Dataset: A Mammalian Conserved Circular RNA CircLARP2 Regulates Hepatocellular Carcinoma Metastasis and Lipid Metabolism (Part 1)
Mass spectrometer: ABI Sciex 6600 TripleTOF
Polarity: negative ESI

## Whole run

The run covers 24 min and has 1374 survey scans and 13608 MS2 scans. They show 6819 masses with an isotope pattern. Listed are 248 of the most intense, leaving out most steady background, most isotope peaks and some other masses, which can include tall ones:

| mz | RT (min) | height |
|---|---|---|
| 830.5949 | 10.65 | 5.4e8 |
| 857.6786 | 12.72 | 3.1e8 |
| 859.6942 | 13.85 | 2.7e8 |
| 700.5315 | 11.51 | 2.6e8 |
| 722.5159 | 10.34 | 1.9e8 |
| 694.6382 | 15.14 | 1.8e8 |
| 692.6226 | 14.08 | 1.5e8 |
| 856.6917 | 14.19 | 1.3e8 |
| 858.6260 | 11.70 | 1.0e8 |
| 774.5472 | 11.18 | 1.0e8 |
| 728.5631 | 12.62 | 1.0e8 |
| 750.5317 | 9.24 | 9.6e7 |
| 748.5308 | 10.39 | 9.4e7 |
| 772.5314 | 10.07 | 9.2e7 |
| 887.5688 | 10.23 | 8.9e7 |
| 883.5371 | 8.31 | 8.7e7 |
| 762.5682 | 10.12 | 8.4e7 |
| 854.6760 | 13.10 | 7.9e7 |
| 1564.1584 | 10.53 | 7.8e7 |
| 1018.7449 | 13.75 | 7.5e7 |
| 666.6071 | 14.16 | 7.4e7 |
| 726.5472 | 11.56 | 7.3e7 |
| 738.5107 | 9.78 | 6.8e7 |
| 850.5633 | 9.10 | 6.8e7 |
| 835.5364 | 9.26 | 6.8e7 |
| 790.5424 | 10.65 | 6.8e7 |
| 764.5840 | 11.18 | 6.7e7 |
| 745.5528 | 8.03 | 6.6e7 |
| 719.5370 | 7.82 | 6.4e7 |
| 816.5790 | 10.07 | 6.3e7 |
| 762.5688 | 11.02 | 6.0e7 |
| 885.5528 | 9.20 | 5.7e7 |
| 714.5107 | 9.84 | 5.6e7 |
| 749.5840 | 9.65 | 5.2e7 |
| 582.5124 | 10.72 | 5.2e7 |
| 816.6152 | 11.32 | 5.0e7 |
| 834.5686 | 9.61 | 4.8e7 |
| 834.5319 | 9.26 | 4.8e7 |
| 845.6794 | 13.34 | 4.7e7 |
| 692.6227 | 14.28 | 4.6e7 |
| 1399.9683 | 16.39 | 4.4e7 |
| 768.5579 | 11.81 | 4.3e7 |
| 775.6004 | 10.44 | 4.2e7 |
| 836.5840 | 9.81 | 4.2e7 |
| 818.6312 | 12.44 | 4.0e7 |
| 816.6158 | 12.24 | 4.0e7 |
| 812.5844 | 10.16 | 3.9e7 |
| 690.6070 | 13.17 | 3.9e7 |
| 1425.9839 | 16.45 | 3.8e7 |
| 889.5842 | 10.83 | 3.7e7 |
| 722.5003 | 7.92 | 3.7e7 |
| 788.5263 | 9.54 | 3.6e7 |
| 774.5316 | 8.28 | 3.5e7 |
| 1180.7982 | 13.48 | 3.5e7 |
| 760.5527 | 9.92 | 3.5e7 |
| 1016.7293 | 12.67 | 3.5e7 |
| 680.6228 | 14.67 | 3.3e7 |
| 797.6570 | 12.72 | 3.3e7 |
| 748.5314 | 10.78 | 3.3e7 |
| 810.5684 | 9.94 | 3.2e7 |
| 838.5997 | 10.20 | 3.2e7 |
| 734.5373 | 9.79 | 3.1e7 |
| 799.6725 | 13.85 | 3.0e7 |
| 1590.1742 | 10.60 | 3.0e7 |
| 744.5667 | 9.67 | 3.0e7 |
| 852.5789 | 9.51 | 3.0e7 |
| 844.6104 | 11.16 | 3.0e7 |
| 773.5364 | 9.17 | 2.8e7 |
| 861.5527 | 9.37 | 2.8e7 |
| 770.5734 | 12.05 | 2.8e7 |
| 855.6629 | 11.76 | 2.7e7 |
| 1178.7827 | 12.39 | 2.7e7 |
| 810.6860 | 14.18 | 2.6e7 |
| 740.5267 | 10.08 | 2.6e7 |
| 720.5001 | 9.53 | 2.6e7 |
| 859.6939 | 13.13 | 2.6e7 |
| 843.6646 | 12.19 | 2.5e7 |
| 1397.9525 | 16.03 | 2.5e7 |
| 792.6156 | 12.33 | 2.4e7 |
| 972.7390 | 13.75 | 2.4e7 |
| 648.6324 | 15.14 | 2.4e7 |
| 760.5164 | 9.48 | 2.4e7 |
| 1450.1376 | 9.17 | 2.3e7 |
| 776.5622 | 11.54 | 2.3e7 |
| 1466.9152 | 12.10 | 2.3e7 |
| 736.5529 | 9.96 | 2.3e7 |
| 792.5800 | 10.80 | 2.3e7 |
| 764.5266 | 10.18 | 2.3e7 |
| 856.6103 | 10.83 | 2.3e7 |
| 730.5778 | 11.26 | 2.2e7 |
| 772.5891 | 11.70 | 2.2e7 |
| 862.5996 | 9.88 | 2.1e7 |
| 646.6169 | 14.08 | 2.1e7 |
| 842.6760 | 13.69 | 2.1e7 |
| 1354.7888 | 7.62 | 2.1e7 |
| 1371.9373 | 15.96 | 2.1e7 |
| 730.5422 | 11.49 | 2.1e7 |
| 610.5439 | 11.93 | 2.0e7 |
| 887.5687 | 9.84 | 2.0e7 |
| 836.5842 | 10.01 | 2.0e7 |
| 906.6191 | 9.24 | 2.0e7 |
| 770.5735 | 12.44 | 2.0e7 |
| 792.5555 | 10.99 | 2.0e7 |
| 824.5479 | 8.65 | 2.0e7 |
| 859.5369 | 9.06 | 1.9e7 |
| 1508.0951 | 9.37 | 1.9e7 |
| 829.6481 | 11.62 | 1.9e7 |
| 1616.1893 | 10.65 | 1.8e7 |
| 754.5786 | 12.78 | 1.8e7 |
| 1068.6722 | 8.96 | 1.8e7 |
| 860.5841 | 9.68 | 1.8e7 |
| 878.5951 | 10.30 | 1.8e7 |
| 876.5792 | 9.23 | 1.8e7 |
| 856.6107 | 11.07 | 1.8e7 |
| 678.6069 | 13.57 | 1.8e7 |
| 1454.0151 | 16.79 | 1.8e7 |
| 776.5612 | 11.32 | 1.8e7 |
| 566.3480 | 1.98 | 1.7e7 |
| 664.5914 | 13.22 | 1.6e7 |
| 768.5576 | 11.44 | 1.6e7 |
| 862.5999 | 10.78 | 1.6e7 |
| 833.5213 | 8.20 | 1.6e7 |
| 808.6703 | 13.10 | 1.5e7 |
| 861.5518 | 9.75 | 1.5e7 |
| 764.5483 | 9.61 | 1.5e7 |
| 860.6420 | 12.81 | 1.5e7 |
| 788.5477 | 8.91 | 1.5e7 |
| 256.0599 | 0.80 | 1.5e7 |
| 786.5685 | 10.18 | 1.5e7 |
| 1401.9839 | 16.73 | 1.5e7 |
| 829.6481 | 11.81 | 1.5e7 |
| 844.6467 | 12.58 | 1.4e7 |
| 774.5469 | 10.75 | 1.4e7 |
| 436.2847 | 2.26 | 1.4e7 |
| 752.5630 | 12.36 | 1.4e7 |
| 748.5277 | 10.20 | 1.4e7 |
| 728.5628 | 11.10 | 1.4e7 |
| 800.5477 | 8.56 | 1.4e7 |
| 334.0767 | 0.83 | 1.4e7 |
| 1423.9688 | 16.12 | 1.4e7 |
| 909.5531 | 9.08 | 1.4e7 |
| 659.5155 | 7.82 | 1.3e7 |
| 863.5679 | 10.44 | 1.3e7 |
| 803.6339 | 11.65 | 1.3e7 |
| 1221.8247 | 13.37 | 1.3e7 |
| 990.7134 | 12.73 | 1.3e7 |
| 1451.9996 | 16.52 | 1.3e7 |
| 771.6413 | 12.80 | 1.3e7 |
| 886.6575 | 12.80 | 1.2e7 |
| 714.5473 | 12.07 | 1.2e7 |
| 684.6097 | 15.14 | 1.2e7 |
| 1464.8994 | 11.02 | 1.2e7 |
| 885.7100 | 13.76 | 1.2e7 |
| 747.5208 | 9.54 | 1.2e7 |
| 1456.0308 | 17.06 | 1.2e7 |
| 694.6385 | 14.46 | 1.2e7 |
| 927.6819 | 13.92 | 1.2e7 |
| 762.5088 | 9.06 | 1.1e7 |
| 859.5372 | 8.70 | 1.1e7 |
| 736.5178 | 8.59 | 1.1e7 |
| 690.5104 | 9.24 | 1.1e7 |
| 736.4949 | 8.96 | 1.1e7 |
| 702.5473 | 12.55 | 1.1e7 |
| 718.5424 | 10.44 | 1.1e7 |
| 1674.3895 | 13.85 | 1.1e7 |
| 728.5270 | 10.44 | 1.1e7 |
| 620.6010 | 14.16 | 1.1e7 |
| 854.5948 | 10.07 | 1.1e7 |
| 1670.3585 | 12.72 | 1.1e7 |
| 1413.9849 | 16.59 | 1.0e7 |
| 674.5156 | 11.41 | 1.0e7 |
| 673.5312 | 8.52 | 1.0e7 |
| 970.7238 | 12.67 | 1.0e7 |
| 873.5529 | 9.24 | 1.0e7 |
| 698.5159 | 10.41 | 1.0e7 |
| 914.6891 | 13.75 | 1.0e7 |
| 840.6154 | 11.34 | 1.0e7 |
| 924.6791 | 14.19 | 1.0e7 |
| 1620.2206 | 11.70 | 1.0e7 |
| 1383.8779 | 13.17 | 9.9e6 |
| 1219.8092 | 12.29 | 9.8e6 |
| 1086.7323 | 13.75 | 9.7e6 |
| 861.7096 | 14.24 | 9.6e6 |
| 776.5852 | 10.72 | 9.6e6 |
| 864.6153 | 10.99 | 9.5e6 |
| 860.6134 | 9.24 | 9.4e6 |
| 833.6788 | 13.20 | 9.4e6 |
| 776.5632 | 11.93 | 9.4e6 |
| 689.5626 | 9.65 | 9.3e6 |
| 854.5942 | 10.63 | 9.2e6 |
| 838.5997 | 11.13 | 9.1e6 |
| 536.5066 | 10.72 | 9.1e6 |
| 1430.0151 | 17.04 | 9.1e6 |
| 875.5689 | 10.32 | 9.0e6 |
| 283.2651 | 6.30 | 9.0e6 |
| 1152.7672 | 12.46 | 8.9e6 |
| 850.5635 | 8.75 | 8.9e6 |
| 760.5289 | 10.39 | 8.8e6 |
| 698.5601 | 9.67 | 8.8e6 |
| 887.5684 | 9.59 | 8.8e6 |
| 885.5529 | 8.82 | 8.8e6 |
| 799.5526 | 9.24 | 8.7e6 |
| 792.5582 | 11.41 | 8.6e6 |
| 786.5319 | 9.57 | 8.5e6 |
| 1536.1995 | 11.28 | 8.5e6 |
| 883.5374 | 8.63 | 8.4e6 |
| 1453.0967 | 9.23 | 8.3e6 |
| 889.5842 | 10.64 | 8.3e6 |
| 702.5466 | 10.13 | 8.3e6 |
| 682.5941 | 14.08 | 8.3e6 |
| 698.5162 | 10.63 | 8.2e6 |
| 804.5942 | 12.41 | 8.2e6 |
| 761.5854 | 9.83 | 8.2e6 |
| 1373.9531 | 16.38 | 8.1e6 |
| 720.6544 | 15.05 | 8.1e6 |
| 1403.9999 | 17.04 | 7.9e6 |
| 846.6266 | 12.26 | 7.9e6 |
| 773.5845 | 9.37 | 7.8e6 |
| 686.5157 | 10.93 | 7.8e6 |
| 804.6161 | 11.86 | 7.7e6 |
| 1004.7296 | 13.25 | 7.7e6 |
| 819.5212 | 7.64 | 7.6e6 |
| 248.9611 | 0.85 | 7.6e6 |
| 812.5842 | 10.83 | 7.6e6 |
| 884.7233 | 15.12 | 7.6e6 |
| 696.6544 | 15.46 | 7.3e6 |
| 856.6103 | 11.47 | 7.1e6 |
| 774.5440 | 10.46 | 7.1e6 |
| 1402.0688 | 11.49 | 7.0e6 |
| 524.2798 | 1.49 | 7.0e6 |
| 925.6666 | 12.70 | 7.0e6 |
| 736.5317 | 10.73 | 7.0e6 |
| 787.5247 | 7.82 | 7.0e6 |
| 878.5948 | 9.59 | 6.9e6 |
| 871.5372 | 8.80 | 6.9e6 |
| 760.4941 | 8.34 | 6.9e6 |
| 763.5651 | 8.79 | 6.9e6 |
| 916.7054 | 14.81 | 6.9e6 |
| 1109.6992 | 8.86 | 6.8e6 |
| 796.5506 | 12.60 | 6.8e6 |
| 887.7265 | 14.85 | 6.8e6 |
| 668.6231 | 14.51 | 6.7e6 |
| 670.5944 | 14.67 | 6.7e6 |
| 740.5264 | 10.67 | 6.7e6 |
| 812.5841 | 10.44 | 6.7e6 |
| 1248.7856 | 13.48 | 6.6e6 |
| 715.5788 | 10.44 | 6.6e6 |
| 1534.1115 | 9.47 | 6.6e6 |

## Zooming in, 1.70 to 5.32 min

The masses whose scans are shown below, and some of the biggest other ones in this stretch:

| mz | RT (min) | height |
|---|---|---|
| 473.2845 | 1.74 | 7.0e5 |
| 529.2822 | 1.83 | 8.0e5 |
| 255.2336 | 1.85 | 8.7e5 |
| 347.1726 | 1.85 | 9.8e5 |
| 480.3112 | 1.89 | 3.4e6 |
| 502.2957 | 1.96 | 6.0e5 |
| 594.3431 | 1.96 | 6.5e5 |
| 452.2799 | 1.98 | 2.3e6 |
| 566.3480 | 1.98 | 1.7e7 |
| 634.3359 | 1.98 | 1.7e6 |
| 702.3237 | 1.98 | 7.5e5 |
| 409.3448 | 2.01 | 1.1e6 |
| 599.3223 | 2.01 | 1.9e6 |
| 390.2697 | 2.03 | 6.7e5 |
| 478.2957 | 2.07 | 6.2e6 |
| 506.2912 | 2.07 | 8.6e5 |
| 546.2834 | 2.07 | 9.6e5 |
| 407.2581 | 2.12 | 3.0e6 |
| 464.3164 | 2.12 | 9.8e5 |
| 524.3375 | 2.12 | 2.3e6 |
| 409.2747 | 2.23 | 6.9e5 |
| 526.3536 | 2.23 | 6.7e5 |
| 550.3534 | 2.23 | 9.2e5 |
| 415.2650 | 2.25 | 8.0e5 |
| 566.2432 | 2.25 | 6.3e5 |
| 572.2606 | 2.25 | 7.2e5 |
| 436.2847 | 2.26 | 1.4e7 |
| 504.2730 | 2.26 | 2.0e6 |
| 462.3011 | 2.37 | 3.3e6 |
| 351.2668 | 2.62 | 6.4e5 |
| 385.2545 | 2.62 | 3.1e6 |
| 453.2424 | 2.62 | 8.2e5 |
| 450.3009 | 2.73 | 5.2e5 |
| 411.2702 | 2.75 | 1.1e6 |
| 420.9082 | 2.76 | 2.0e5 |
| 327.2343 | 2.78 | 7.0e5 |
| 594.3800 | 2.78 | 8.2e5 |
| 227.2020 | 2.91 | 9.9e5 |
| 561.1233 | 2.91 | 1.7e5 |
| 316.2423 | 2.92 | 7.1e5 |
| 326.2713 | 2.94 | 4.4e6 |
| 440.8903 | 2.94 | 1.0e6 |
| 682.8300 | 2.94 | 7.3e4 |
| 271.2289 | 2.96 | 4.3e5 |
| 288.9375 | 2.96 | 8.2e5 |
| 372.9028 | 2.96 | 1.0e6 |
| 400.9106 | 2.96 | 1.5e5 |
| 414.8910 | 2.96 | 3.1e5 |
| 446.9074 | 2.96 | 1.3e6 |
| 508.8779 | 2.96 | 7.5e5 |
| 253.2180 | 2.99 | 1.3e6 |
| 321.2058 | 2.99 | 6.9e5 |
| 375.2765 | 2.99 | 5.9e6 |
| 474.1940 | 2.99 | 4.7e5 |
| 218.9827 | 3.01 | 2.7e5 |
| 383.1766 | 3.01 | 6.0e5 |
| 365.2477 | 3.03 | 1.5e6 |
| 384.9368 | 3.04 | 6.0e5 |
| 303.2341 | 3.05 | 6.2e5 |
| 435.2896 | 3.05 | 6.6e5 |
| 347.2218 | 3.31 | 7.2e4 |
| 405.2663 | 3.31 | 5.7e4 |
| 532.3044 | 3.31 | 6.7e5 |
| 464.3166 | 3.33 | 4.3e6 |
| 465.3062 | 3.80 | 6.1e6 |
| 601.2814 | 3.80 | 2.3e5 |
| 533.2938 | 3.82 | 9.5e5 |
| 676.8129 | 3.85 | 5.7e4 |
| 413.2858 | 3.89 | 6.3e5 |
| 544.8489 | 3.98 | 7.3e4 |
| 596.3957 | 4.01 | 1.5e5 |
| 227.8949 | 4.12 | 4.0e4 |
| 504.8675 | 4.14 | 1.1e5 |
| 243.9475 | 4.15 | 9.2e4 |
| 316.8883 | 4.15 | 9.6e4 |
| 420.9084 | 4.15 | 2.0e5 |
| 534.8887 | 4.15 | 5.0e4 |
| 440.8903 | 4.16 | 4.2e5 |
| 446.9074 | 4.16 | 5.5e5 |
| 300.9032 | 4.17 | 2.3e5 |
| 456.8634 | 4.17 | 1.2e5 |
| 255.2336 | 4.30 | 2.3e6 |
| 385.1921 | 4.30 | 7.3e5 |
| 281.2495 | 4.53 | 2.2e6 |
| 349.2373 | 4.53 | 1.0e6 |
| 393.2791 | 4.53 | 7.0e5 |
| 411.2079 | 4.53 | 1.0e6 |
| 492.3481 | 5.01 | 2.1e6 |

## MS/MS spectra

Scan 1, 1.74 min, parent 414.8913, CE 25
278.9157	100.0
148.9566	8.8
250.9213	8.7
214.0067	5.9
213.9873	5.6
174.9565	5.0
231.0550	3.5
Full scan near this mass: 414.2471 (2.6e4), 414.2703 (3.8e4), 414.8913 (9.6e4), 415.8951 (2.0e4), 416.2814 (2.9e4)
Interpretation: Reads as inorganic or metal-containing ion.

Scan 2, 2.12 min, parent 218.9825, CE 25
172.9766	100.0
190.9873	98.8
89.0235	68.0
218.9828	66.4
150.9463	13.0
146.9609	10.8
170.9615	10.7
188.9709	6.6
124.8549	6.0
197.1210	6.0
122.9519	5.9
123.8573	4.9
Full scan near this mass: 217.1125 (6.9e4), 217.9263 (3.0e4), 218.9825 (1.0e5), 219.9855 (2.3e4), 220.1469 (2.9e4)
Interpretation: Reads as inorganic or metal-containing ion.

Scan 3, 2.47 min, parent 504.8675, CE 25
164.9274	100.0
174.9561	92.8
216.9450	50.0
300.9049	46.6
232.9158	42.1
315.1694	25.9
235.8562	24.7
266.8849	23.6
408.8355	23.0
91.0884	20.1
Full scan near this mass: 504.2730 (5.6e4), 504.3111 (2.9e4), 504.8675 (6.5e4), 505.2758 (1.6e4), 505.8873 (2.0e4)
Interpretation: Reads as inorganic or metal-containing ion.

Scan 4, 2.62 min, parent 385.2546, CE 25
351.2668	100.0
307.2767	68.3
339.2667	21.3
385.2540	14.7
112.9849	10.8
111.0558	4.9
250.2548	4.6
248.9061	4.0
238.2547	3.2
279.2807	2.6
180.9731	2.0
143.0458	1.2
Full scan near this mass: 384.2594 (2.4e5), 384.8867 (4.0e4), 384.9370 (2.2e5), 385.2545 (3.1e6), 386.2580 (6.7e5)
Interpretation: Composition C20H37N2O3S-; not identified further.
Annotated peaks: 385.2540 C20H37N2O3S- (precursor); 351.2668 C20H35N2O3- (H2S lost); 339.2667 C19H35N2O3- (CH2S lost); 307.2767 C19H35N2O- (CH2O2S lost); 250.2548 C17H32N-; 111.0558 C5H7N2O-

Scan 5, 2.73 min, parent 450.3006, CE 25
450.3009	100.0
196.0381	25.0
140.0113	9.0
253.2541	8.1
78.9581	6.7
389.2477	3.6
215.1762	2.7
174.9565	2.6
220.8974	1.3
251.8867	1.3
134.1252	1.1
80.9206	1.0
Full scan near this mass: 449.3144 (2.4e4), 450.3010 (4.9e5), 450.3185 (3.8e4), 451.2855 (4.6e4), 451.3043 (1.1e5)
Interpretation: Composition C22H45NO6P-; not identified further. Likely class: Glycerophospholipids.
Annotated peaks: 450.3009 C22H45NO6P- (precursor); 389.2477 C20H38O5P- (C2H7NO lost); 253.2541 C17H33O-; 196.0381 C5H11NO5P-; 140.0113 C2H7NO4P-

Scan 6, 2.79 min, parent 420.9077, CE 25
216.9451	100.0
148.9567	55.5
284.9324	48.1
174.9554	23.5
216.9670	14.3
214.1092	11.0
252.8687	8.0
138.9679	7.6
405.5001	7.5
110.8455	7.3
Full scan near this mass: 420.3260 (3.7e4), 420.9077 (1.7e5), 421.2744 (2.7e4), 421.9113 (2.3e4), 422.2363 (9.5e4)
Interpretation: Reads as inorganic or metal-containing ion.

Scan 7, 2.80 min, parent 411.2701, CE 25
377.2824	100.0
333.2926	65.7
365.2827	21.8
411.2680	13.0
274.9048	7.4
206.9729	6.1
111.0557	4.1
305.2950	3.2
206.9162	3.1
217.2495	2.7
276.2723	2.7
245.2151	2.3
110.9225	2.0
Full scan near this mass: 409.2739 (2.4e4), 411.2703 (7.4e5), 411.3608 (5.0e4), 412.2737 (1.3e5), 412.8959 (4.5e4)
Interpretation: Likely formula C22H40N2O3S ([M-H]-, ion C22H39N2O3S-).
Annotated peaks: 411.2680 C22H39N2O3S- (precursor); 377.2824 C22H37N2O3- (H2S lost); 365.2827 C21H37N2O3- (CH2S lost); 333.2926 C21H37N2O- (CH2O2S lost)

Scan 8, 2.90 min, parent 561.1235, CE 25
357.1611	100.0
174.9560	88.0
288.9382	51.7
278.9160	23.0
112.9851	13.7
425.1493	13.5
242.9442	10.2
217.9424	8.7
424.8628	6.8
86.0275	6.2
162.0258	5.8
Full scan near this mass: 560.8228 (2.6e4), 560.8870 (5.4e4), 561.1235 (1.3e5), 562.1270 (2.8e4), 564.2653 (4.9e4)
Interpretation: Reads as inorganic or metal-containing ion.

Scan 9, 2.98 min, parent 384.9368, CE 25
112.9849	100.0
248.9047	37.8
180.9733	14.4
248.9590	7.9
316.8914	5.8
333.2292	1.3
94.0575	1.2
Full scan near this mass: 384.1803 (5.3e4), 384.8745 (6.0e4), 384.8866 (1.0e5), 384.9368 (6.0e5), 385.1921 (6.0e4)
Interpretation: Reads as inorganic or metal-containing ion.

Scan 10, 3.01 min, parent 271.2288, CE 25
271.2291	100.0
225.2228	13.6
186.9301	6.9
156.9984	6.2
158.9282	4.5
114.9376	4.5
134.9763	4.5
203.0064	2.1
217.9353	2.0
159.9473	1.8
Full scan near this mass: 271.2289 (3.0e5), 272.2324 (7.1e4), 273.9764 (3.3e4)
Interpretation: Composition C16H31O3-; not identified further.

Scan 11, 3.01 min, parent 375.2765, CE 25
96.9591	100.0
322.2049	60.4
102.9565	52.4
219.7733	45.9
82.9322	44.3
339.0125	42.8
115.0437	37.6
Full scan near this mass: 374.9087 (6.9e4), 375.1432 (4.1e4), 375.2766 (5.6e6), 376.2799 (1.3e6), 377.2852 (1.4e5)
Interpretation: Ion formula probably C20H39O6-. Much of the strong signal is not assigned to this ion.

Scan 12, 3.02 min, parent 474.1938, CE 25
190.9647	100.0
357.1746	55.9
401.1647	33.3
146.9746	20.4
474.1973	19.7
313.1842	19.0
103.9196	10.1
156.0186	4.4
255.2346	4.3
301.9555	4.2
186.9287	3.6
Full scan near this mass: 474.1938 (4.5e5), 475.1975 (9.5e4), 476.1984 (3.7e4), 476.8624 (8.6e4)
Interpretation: Tentative formulas, best first: C20H32N3O8S-, score 0.14. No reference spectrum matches.

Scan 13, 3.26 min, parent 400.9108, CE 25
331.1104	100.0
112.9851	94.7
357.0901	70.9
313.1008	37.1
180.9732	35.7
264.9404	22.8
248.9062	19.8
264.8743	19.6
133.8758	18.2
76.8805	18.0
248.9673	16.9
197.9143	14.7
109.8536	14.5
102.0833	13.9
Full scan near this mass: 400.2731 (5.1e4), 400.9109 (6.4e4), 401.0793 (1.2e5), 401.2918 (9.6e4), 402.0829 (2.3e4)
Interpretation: Reads as inorganic or metal-containing ion. The spectrum may be mixed.

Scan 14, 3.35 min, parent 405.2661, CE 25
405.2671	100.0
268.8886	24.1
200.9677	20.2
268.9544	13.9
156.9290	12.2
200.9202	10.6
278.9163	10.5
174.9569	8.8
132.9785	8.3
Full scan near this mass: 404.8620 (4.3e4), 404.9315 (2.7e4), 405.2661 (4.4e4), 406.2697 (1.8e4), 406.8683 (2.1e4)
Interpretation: Ion formula probably C24H37O5-. The spectrum may be mixed.

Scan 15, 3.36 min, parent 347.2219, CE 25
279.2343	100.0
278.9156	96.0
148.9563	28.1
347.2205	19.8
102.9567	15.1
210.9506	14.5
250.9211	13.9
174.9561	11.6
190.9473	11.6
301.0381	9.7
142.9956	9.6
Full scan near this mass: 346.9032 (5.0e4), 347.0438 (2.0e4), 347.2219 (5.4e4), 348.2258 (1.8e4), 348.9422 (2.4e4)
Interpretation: Ion formula probably C19H32NaO4-. This ion alone may not settle the call. Much of the strong signal is not assigned to this ion. The spectrum may be mixed.

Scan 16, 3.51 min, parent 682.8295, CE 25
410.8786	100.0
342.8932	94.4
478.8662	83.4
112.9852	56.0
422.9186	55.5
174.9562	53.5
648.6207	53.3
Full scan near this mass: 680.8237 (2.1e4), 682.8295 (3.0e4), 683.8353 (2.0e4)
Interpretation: Reads as inorganic or metal-containing ion.

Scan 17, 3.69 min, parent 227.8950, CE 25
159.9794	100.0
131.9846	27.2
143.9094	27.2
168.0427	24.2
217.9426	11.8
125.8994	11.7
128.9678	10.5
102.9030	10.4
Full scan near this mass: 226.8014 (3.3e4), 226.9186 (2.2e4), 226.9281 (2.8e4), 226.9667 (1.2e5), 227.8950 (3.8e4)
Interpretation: Reads as inorganic or metal-containing ion.

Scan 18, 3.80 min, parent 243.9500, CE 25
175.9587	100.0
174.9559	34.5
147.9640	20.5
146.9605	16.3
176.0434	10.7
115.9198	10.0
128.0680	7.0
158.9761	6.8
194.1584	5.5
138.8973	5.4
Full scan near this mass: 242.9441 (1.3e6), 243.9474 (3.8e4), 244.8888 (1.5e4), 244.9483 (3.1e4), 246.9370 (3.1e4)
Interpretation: Reads as inorganic or metal-containing ion.

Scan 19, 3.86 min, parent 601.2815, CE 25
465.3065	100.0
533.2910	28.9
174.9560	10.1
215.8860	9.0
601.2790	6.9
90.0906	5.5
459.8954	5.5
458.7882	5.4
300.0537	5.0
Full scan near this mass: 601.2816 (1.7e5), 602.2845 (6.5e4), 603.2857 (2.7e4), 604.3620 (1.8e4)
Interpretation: Tentative formulas, best first: C28H45N2O10S-, score 0.15. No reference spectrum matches.

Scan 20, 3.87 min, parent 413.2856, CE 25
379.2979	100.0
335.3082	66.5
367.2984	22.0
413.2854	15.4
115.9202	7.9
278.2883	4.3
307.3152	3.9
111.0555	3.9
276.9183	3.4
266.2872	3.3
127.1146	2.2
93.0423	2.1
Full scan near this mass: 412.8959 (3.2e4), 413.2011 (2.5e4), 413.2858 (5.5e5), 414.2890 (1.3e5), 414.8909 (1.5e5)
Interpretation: Likely formula C22H42N2O3S ([M-H]-, ion C22H41N2O3S-). Likely class: Carboxylic acids and derivatives.
Annotated peaks: 413.2854 C22H41N2O3S- (precursor); 379.2979 C22H39N2O3- (H2S lost); 367.2984 C21H39N2O3- (CH2S lost); 335.3082 C21H39N2O- (CH2O2S lost)

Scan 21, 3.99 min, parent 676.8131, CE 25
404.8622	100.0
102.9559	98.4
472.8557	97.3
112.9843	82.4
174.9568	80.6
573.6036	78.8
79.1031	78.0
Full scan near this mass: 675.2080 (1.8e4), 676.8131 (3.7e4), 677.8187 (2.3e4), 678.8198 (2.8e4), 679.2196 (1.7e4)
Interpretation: Reads as inorganic or metal-containing ion.

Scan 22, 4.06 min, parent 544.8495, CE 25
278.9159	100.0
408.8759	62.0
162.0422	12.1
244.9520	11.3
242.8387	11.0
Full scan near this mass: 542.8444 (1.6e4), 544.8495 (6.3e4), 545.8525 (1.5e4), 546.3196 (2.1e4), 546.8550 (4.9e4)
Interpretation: Reads as inorganic or metal-containing ion.

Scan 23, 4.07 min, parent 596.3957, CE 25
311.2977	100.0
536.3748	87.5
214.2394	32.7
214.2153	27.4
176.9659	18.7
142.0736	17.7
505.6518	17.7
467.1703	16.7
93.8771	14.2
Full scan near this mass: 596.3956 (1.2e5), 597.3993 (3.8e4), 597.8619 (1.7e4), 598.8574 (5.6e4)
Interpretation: lysophosphatidylcholine; LPC 20:0; C28H58NO7P; [M+HCOO]-. Branching and the place of the chain on the backbone are not determined.
Annotated peaks: 536.3748 C27H55NO7P- (C2H4O2 lost)

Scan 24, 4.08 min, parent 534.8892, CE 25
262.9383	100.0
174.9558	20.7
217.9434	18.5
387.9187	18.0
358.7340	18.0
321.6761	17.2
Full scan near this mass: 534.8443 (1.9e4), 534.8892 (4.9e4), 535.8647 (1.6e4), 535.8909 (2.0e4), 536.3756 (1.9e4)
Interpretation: Reads as inorganic or metal-containing ion.

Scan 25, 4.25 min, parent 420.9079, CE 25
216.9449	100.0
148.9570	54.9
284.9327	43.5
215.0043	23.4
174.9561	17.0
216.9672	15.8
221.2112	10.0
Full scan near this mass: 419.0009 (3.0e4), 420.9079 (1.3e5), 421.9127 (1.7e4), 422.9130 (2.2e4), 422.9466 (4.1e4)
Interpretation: Reads as inorganic or metal-containing ion.

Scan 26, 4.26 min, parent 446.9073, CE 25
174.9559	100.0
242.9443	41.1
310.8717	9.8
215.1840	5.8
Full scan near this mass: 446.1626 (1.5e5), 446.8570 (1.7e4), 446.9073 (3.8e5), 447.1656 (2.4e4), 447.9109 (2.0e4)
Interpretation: Reads as inorganic or metal-containing ion.

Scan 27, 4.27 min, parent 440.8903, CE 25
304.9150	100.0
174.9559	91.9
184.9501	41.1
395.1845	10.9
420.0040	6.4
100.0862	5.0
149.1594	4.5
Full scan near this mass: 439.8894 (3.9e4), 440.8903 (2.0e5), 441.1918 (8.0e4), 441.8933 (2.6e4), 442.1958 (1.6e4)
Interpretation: Reads as inorganic or metal-containing ion.

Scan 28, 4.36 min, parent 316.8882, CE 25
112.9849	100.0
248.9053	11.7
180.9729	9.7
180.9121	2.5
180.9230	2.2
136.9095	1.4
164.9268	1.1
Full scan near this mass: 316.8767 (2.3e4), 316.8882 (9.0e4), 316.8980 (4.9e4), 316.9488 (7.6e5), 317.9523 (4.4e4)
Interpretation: Reads as inorganic or metal-containing ion. The spectrum may be mixed.

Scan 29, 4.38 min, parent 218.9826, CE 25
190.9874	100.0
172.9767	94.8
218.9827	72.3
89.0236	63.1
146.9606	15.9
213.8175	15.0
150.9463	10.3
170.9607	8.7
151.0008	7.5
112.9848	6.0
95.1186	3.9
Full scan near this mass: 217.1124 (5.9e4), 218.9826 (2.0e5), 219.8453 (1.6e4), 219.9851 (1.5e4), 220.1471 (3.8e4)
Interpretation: Reads as inorganic or metal-containing ion.

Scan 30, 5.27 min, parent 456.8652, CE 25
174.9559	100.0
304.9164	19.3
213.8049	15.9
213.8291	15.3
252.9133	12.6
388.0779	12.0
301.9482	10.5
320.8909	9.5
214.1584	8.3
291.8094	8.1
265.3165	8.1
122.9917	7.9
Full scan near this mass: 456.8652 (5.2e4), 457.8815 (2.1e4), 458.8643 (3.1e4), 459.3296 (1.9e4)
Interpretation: Reads as inorganic or metal-containing ion.

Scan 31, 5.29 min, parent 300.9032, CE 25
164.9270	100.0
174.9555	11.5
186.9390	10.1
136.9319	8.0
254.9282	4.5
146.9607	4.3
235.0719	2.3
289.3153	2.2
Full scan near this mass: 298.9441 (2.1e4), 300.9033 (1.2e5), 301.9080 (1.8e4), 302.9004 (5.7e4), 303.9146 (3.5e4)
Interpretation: Reads as inorganic or metal-containing ion.

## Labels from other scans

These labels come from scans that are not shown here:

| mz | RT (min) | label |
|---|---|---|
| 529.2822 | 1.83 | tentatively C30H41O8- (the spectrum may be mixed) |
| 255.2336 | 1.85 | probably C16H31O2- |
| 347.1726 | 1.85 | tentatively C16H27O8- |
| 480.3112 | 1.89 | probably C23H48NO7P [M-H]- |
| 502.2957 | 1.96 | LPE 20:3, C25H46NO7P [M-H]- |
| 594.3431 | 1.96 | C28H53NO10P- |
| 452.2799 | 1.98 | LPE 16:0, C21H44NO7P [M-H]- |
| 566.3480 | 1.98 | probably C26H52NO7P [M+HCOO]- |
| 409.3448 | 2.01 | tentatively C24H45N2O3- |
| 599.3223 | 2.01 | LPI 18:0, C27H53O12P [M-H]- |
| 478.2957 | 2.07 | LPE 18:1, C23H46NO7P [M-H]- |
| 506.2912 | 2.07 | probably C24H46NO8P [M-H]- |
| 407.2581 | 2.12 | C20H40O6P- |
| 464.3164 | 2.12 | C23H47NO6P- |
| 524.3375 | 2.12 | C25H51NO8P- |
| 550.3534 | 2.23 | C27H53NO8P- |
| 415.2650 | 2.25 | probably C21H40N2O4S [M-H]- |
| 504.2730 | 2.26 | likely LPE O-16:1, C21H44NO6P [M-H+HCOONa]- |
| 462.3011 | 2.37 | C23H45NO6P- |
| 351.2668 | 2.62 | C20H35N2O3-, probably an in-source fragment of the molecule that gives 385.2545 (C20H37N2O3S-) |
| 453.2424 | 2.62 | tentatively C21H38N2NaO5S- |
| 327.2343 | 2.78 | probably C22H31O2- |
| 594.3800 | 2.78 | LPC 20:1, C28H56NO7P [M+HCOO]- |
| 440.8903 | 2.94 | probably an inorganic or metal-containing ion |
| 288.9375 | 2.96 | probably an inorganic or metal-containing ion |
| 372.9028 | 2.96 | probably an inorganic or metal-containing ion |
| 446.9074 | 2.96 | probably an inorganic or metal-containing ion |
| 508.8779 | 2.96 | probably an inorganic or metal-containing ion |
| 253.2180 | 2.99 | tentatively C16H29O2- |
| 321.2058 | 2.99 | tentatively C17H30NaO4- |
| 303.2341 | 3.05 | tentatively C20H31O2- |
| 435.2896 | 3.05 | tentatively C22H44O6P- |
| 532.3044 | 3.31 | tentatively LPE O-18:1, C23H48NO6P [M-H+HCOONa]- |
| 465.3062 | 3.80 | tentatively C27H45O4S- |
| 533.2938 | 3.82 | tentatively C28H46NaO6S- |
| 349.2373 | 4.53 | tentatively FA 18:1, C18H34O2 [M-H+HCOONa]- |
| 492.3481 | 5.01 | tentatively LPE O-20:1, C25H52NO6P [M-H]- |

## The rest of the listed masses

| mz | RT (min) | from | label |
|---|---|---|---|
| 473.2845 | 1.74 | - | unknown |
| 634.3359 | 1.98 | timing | probably [M+HCOO+HCOONa]- of the molecule that gives 566.3480 (C26H52NO7P) |
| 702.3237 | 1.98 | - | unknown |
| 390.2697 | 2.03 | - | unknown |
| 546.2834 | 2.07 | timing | probably [M-H+HCOONa]- of the molecule that gives 478.2957 (LPE 18:1) |
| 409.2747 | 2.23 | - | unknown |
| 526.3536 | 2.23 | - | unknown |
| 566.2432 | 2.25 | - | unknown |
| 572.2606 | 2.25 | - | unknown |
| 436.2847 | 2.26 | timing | probably [M-H]- of the molecule that gives 504.2730 (likely LPE O-16:1) |
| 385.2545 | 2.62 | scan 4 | C20H37N2O3S- |
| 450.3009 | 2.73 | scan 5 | C22H45NO6P- |
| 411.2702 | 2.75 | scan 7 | probably C22H40N2O3S [M-H]- |
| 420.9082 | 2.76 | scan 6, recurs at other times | probably an inorganic or metal-containing ion (perhaps background, or a peak's tail) |
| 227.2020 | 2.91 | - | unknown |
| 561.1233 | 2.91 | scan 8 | probably an inorganic or metal-containing ion |
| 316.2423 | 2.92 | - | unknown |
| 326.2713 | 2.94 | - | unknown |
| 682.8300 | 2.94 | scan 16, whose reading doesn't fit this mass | unknown |
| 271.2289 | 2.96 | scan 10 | probably C16H31O3- |
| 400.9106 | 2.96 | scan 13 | probably an inorganic or metal-containing ion |
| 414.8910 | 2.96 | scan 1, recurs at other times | probably an inorganic or metal-containing ion (perhaps background, or a peak's tail) |
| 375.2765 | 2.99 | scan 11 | tentatively C20H39O6- (the spectrum may be mixed) |
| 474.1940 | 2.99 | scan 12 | unknown |
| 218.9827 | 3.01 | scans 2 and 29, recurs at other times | probably an inorganic or metal-containing ion (perhaps background, or a peak's tail) |
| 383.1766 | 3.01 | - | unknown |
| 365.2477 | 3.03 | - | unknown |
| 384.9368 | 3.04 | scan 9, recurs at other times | probably an inorganic or metal-containing ion (perhaps background, or a peak's tail) |
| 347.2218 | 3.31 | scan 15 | tentatively C19H32NaO4- (the spectrum may be mixed) |
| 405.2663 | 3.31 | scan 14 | tentatively C24H37O5- (the spectrum may be mixed) |
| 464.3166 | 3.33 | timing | probably [M-H]- of the molecule that gives 532.3044 (tentatively LPE O-18:1) |
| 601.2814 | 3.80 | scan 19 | unknown |
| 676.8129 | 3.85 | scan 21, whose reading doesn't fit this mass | unknown |
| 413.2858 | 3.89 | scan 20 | probably C22H42N2O3S [M-H]- |
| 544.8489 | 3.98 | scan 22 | probably an inorganic or metal-containing ion |
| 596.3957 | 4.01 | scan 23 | LPC 20:0, C28H58NO7P [M+HCOO]- |
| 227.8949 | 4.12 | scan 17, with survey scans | probably an isotope peak of 225.8978 |
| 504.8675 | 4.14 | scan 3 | probably an inorganic or metal-containing ion |
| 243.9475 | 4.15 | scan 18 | probably an inorganic or metal-containing ion |
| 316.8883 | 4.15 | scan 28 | probably an inorganic or metal-containing ion |
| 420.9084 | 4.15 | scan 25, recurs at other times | probably an inorganic or metal-containing ion (perhaps background, or a peak's tail) |
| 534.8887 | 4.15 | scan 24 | probably an inorganic or metal-containing ion |
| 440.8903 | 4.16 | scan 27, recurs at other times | probably an inorganic or metal-containing ion (perhaps background, or a peak's tail) |
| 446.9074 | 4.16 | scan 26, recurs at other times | probably an inorganic or metal-containing ion (perhaps background, or a peak's tail) |
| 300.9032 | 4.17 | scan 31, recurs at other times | probably an inorganic or metal-containing ion (perhaps background, or a peak's tail) |
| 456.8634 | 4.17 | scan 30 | probably an inorganic or metal-containing ion |
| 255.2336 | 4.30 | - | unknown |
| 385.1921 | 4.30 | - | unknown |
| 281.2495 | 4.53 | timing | probably [M-H]- of the molecule that gives 349.2373 (tentatively FA 18:1) |
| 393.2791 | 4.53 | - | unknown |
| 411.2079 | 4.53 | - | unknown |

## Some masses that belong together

- At 1.98 min, 2 masses probably come from one molecule, C26H52NO7P: 566.3480 [M+HCOO]- and 634.3359 [M+HCOO+HCOONa]-.
- At 2.07 min, 2 masses probably come from one molecule, LPE 18:1 (C23H46NO7P): 478.2957 [M-H]- and 546.2834 [M-H+HCOONa]-.
- At 2.26 min, 2 masses probably come from one molecule, likely LPE O-16:1 (C21H44NO6P): 504.2730 [M-H+HCOONa]- and 436.2847 [M-H]-.
- At 3.31 min, 2 masses probably come from one molecule, tentatively LPE O-18:1 (C23H48NO6P): 532.3044 [M-H+HCOONa]- and 464.3166 [M-H]-.
- At 4.53 min, 2 masses probably come from one molecule, tentatively FA 18:1 (C18H34O2): 349.2373 [M-H+HCOONa]- and 281.2495 [M-H]-.